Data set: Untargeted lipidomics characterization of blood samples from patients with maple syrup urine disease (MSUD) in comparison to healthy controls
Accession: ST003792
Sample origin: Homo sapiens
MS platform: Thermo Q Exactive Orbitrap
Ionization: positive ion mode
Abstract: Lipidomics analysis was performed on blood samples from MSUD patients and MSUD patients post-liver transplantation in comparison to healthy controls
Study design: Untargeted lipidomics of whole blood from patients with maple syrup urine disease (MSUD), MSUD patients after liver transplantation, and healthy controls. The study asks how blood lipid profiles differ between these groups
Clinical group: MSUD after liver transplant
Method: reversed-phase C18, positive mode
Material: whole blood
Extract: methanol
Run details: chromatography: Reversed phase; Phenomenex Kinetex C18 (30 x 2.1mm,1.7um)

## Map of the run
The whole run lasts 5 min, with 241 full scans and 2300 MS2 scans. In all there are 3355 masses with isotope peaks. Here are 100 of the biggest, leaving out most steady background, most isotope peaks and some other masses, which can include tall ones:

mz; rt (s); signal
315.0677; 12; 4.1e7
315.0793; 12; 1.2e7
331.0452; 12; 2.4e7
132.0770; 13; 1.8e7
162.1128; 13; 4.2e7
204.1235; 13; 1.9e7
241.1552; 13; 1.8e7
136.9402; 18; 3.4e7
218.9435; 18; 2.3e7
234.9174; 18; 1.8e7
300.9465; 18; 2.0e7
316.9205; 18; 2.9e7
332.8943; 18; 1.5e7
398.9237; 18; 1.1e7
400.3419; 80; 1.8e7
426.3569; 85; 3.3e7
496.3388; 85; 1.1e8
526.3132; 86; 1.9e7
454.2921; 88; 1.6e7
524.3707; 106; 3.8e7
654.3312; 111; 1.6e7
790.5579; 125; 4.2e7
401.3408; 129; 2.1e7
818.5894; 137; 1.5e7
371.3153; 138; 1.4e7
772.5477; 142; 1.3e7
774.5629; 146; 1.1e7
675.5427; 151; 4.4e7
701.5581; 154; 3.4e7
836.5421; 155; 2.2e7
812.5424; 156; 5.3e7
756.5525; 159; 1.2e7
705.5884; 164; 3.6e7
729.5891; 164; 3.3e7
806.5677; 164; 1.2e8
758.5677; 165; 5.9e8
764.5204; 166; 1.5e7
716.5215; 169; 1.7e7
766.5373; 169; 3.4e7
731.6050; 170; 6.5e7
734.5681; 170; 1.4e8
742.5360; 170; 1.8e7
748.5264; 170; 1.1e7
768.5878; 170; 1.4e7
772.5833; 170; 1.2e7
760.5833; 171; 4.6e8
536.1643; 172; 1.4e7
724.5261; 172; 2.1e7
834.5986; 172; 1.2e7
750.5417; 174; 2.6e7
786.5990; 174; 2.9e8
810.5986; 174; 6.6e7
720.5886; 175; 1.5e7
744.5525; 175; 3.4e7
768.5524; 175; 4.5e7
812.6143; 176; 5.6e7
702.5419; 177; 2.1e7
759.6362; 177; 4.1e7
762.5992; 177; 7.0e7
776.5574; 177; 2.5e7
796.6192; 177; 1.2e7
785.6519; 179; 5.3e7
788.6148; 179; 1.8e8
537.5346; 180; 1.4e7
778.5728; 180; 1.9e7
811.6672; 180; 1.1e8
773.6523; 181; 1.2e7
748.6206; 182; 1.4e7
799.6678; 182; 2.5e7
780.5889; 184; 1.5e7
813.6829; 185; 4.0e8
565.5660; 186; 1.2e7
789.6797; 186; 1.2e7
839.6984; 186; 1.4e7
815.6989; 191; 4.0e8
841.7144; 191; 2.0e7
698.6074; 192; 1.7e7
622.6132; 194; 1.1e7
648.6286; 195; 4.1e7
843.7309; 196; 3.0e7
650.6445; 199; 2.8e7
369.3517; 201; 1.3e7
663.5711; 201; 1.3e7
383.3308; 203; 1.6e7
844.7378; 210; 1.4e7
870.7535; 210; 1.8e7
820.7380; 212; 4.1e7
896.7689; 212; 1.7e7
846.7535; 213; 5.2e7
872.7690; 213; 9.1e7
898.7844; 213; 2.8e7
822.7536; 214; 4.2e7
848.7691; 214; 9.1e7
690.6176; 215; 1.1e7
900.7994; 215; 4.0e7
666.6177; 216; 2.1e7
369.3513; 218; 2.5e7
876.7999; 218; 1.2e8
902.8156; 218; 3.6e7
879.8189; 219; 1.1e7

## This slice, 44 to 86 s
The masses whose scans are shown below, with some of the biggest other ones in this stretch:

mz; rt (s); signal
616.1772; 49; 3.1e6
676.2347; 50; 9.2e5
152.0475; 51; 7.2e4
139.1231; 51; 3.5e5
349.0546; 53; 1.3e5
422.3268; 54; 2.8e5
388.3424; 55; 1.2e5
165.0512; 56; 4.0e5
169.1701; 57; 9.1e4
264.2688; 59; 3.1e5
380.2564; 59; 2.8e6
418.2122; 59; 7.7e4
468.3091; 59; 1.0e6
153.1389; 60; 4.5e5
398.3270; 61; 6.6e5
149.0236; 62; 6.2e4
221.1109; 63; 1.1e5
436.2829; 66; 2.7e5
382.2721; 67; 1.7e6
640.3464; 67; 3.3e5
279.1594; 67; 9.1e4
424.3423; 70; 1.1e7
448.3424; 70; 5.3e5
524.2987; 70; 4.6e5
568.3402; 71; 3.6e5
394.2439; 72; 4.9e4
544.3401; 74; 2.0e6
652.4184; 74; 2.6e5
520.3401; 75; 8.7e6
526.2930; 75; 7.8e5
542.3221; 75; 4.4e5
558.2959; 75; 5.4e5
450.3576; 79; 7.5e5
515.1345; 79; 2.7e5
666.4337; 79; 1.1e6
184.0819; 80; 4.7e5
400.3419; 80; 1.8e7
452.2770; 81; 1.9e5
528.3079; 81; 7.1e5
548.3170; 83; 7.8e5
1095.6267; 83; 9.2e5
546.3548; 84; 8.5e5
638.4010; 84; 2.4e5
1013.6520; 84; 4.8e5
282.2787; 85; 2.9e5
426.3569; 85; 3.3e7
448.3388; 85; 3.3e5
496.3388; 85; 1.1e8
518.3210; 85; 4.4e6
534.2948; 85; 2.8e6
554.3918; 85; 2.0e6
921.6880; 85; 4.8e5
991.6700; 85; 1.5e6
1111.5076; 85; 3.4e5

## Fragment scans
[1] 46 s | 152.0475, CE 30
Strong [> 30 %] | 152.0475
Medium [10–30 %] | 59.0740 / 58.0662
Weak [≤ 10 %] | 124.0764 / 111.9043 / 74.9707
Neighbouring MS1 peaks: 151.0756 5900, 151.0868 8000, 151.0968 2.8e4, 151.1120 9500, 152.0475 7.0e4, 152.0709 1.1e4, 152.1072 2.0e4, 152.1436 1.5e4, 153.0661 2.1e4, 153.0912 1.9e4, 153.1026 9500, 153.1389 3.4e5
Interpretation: Small ions: 58.0662 C3H8N+.

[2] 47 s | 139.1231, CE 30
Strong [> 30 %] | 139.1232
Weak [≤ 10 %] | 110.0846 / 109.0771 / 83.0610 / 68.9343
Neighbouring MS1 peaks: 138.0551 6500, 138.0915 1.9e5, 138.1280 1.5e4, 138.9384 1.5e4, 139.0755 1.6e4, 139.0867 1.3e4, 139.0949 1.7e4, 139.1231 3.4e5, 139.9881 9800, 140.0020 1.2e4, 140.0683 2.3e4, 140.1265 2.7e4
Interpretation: Ion C8H15N2+, likely [M+H]+ of C8H14N2; structure open.
Peak assignments: 83.0610: C4H7N2+; 109.0771: C6H9N2+; 139.1232: C8H15N2+ precursor

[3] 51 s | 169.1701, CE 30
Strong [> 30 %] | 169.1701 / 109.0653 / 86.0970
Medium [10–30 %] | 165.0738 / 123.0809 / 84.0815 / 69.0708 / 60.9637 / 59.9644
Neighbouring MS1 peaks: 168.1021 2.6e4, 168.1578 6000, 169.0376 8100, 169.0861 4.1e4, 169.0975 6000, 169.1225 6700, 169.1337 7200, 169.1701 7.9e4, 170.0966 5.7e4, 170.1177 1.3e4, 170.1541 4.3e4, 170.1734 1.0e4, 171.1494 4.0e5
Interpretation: Ion formula probably C10H21N2+. The call may need more than this one scan. The spectrum may be mixed.

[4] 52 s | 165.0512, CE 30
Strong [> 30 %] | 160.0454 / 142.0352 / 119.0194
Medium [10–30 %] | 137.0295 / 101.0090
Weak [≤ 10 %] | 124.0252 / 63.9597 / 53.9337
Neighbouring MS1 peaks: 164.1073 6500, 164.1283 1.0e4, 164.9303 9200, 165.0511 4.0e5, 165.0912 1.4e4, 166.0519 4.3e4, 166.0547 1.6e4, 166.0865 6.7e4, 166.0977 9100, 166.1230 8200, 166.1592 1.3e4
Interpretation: Likely magnesium adduct ion: MgC6H9N2O2+.

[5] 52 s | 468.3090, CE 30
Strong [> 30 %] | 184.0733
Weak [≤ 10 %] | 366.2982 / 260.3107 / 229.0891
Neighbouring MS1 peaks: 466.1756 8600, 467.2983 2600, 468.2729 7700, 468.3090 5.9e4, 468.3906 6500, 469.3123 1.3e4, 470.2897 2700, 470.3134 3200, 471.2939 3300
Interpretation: Ion formula probably C22H47NO7P+. Likely class: Glycerophospholipids.
Peak assignments: 184.0733: C5H15NO4P+

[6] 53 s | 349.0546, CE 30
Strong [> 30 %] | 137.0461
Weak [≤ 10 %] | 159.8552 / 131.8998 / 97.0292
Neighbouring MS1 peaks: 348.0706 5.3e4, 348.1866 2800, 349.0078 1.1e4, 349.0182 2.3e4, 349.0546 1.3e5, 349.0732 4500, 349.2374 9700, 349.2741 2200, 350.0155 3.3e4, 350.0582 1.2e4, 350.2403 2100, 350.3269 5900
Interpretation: [M+H]+ of C10H13N4O8P; probably Inosine-5'-monophosphate, O=c1nc[nH]c2c1ncn2C1OC(COP(=O)(O)O)C(O)C1O or a near isomer.
Chance of each structure for C10H13N4O8P [M+H]+: Inosine-5'-monophosphate, O=c1nc[nH]c2c1ncn2C1OC(COP(=O)(O)O)C(O)C1O: 0.49; O=P(O)(O)OCC1OC(n2cnc3nc(O)ncc32)C(O)C1O: 0.04; Inosine 2'-phosphate, O=c1nc[nH]c2c1ncn2C1OC(CO)C(O)C1OP(=O)(O)O: 0.04; not listed: 0.43
Peak assignments: 97.0292: C5H5O2+

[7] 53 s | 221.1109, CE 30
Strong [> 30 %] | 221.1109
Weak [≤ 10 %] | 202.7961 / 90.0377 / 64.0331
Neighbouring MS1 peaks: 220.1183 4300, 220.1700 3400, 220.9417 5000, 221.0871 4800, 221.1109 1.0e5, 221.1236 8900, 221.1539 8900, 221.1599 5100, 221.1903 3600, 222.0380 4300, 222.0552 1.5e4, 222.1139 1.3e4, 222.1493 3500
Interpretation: Best structure, with high confidence: Xylazine, Cc1cccc(C)c1NC1=NCCCS1 (C12H16N2S, [M+H]+).

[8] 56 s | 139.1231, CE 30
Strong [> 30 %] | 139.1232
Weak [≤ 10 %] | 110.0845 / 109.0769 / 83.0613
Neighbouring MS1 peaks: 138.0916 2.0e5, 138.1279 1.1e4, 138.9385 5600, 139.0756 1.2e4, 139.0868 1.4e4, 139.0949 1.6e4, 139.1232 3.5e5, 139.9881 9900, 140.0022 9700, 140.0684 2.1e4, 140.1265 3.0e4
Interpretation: Ion C8H15N2+, likely [M+H]+ of C8H14N2; structure open.
Peak assignments: 83.0613: C4H7N2+; 109.0769: C6H9N2+; 139.1232: C8H15N2+ precursor

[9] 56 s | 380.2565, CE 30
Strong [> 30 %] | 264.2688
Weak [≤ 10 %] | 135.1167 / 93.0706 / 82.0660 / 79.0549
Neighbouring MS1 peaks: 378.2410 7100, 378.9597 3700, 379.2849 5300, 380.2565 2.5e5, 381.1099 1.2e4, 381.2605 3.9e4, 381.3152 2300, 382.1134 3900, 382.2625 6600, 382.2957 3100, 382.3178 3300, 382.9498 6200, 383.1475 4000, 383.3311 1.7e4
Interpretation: SPBP 18:1;O2, C18H38NO5P, [M+H]+ (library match). Only the carbons, unsaturation and extra oxygens of the chain are known. Class: sphingoid base phosphate.
Peak assignments: 79.0549: C6H7+; 82.0660: C5H8N+; 93.0706: C7H9+; 135.1167: C10H15+

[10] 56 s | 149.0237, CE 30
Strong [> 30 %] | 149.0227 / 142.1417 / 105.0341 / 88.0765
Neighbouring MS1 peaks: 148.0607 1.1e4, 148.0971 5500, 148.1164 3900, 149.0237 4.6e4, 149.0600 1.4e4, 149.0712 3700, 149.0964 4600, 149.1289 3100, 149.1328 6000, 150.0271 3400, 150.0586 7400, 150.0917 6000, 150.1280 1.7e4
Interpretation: Ion formula probably C8H5O3+. A better scan would help confirm this.

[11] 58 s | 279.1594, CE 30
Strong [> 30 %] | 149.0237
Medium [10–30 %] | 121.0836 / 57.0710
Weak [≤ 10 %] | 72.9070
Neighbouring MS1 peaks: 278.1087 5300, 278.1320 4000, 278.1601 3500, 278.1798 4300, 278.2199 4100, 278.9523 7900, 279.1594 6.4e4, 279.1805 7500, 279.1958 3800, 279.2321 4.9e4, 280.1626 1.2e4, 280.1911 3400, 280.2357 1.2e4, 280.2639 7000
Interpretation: Tentatively Diisobutyl phthalate, CC(C)COC(=O)c1ccccc1C(=O)OCC(C)C or a related isomer (C16H22O4, [M+H]+). Likely class: Benzene and substituted derivatives. The spectrum may be mixed.
Peak assignments: 57.0710: C4H9+; 149.0237: C8H5O3+

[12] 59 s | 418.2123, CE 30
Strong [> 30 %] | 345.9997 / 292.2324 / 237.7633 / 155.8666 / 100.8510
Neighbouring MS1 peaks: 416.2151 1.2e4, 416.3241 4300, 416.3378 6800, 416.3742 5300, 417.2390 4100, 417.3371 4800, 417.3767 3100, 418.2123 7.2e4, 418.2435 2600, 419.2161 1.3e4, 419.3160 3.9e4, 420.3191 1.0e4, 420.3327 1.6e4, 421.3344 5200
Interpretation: Appears at about the same time as scan 9, and the two masses fit one molecule, C18H38NO5P, as [M+H]+ there and [M+K]+ here. So this ion is probably C18H38KNO5P+.

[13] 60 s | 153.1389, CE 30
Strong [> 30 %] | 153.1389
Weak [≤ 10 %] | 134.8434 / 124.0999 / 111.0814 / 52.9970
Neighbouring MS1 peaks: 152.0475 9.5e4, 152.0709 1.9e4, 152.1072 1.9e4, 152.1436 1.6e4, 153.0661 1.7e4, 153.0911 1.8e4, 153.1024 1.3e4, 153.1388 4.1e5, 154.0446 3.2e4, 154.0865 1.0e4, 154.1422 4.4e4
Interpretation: Ion formula probably C9H17N2+.

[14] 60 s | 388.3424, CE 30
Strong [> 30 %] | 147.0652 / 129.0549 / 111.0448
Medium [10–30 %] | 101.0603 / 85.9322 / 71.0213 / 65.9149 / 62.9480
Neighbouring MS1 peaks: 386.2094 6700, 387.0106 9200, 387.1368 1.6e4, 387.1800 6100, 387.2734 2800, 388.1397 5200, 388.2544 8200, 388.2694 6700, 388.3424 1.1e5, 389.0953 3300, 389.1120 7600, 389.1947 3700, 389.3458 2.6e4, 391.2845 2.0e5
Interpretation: [M+NH4]+ of C22H42O4, probably Di(2-ethylhexyl) adipate, CCCCC(CC)COC(=O)CCCCC(=O)OCC(CC)CCCC. Likely class: Fatty Acyls.
Chance of each structure for C22H42O4 [M+NH4]+: Di(2-ethylhexyl) adipate, CCCCC(CC)COC(=O)CCCCC(=O)OCC(CC)CCCC: 0.89; not listed: 0.11
Peak assignments: 101.0603: C5H9O2+; 111.0448: C6H7O2+; 129.0549: C6H9O3+; 147.0652: C6H11O4+

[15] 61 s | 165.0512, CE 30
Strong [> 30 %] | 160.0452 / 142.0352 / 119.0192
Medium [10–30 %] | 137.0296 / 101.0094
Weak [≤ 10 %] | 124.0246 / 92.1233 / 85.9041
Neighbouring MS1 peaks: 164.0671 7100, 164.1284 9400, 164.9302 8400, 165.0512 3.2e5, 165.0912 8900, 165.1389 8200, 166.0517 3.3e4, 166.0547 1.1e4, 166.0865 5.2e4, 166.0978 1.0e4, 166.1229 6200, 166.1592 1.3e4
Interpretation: Likely magnesium adduct ion: MgC6H9N2O2+.

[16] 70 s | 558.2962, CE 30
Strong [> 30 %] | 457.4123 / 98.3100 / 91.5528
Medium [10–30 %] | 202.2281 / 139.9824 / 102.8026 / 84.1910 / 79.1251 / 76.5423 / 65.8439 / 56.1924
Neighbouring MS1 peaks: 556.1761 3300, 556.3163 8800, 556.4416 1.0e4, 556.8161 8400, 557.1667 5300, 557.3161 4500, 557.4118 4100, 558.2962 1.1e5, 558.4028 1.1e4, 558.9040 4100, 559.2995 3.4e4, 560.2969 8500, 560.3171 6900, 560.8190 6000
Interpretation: Ion formula C26H50KNO7P+; adduct and structure open. This ion alone may not settle the call. Much of the strong signal is not assigned to this ion.

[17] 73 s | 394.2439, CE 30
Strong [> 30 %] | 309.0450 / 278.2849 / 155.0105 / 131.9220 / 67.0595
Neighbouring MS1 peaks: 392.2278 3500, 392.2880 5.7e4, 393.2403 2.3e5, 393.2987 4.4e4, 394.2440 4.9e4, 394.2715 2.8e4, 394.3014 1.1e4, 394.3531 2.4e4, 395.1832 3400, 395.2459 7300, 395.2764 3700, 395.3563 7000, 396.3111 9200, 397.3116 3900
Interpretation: Ion formula C19H38O6P+; adduct and structure open. The selected precursor is its M+1 isotope peak. The spectrum may be mixed.

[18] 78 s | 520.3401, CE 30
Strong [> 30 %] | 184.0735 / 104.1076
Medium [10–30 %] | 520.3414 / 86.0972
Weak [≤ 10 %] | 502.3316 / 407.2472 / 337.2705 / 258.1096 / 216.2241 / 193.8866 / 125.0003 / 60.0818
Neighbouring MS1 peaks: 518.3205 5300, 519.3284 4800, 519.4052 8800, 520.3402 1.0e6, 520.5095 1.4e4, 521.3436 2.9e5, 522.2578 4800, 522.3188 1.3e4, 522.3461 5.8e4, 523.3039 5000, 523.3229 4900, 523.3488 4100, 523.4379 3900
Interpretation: Elutes with scan 16, and the two masses fit one molecule, C26H50NO7P, as [M+K]+ there and [M+H]+ here. lysophosphatidylcholine; LPC 18:2; C26H50NO7P; [M+H]+.
Peak assignments: 86.0972: C5H12N+; 104.1076: C5H14NO+; 125.0003: C2H6O4P+; 184.0735: C5H15NO4P+; 502.3316: C26H49NO6P+; 520.3414: C26H51NO7P+ precursor

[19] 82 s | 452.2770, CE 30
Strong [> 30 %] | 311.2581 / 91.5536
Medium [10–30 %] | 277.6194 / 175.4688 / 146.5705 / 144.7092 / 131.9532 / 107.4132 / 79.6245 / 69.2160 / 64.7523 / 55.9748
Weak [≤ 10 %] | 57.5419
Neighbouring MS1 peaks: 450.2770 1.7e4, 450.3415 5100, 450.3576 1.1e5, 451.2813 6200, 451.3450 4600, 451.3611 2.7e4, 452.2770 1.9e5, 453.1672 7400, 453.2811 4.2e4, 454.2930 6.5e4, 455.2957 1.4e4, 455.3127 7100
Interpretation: Ion formula probably C21H43NO7P+. Much of the strong signal is not assigned to this ion.

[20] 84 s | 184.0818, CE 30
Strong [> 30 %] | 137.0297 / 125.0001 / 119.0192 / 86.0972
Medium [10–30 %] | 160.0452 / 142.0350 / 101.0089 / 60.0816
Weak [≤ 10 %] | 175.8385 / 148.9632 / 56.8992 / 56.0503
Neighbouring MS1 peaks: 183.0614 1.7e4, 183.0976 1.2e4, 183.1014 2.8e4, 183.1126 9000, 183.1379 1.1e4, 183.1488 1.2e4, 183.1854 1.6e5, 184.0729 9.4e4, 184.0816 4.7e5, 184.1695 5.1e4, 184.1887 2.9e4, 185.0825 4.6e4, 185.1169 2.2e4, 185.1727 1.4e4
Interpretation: Precursor loses C3H6 to 142.0350. Small ions: 60.0816 C3H10N+.

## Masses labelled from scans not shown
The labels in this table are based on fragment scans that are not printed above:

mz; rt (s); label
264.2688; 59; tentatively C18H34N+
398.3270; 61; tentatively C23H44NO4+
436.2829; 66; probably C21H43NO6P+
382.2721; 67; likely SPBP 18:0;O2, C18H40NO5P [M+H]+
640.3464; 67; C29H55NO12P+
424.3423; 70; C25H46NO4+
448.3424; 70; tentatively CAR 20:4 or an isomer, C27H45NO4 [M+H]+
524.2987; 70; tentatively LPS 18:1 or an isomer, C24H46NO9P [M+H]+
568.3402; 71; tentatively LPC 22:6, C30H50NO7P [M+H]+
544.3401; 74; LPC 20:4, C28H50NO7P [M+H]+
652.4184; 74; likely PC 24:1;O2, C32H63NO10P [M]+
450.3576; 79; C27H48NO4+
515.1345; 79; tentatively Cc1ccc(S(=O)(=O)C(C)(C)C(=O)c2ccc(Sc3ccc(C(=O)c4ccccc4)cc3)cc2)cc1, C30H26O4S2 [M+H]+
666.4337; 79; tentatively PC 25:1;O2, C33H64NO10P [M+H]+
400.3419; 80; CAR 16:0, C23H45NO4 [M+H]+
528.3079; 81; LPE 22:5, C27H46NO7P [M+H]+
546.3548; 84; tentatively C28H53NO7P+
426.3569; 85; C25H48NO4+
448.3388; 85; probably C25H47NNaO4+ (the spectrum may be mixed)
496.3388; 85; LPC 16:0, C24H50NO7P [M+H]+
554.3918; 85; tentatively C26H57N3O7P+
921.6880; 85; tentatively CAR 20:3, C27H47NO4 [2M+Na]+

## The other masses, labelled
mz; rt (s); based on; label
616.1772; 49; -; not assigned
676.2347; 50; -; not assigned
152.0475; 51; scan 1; not assigned
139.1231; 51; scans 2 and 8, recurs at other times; probably C8H14N2 [M+H]+ (perhaps background, or a peak's tail)
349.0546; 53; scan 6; likely Inosine-5'-monophosphate or an isomer, C10H13N4O8P [M+H]+
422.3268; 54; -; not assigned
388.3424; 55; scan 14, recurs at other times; likely Di(2-ethylhexyl) adipate, C22H42O4 [M+NH4]+, usually a lab contaminant (perhaps background, or a peak's tail)
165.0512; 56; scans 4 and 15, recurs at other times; probably a magnesium adduct ion (perhaps background, or a peak's tail)
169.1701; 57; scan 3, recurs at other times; tentatively C10H21N2+ (the spectrum may be mixed) (perhaps background, or a peak's tail)
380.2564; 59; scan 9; putatively SPBP 18:1;O2, C18H38NO5P [M+H]+
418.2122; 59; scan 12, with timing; probably [M+K]+ of the molecule that gives 380.2564 (putatively SPBP 18:1;O2)
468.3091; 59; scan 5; tentatively C22H47NO7P+
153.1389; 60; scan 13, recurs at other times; tentatively C9H17N2+ (perhaps background, or a peak's tail)
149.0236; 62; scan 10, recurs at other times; tentatively C8H5O3+ (perhaps background, or a peak's tail)
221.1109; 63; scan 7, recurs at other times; likely Xylazine, C12H16N2S [M+H]+ (perhaps background, or a peak's tail)
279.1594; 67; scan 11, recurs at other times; tentatively Diisobutyl phthalate or an isomer, C16H22O4 [M+H]+ (the spectrum may be mixed), usually a lab contaminant (perhaps background, or a peak's tail)
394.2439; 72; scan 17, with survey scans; probably an isotope peak of 393.2402
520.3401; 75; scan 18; LPC 18:2, C26H50NO7P [M+H]+
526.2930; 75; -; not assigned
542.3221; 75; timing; probably [M+Na]+ of the molecule that gives 520.3401 (LPC 18:2)
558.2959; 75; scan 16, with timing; probably [M+K]+ of the molecule that gives 520.3401 (LPC 18:2)
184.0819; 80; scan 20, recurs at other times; not assigned (perhaps background, or a peak's tail)
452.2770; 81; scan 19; tentatively C21H43NO7P+ (the spectrum may be mixed)
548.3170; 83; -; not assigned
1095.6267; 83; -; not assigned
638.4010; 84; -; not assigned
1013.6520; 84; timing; probably [2M+Na]+ of the molecule that gives 496.3388 (LPC 16:0)
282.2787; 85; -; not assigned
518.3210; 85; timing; probably [M+Na]+ of the molecule that gives 496.3388 (LPC 16:0)
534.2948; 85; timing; probably [M+K]+ of the molecule that gives 496.3388 (LPC 16:0)
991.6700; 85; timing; probably [2M+H]+ of the molecule that gives 496.3388 (LPC 16:0)
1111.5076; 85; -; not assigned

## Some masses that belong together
- At 59 s, 2 masses probably come from one molecule, putatively SPBP 18:1;O2 (C18H38NO5P): 380.2564 [M+H]+ and 418.2122 [M+K]+.
- At 75 s, 3 masses probably come from one molecule, LPC 18:2 (C26H50NO7P): 520.3401 [M+H]+, 542.3221 [M+Na]+ and 558.2959 [M+K]+.
- At 85 s, 5 masses probably come from one molecule, LPC 16:0 (C24H50NO7P): 496.3388 [M+H]+, 518.3210 [M+Na]+, 534.2948 [M+K]+, 991.6700 [2M+H]+ and 1013.6520 [2M+Na]+.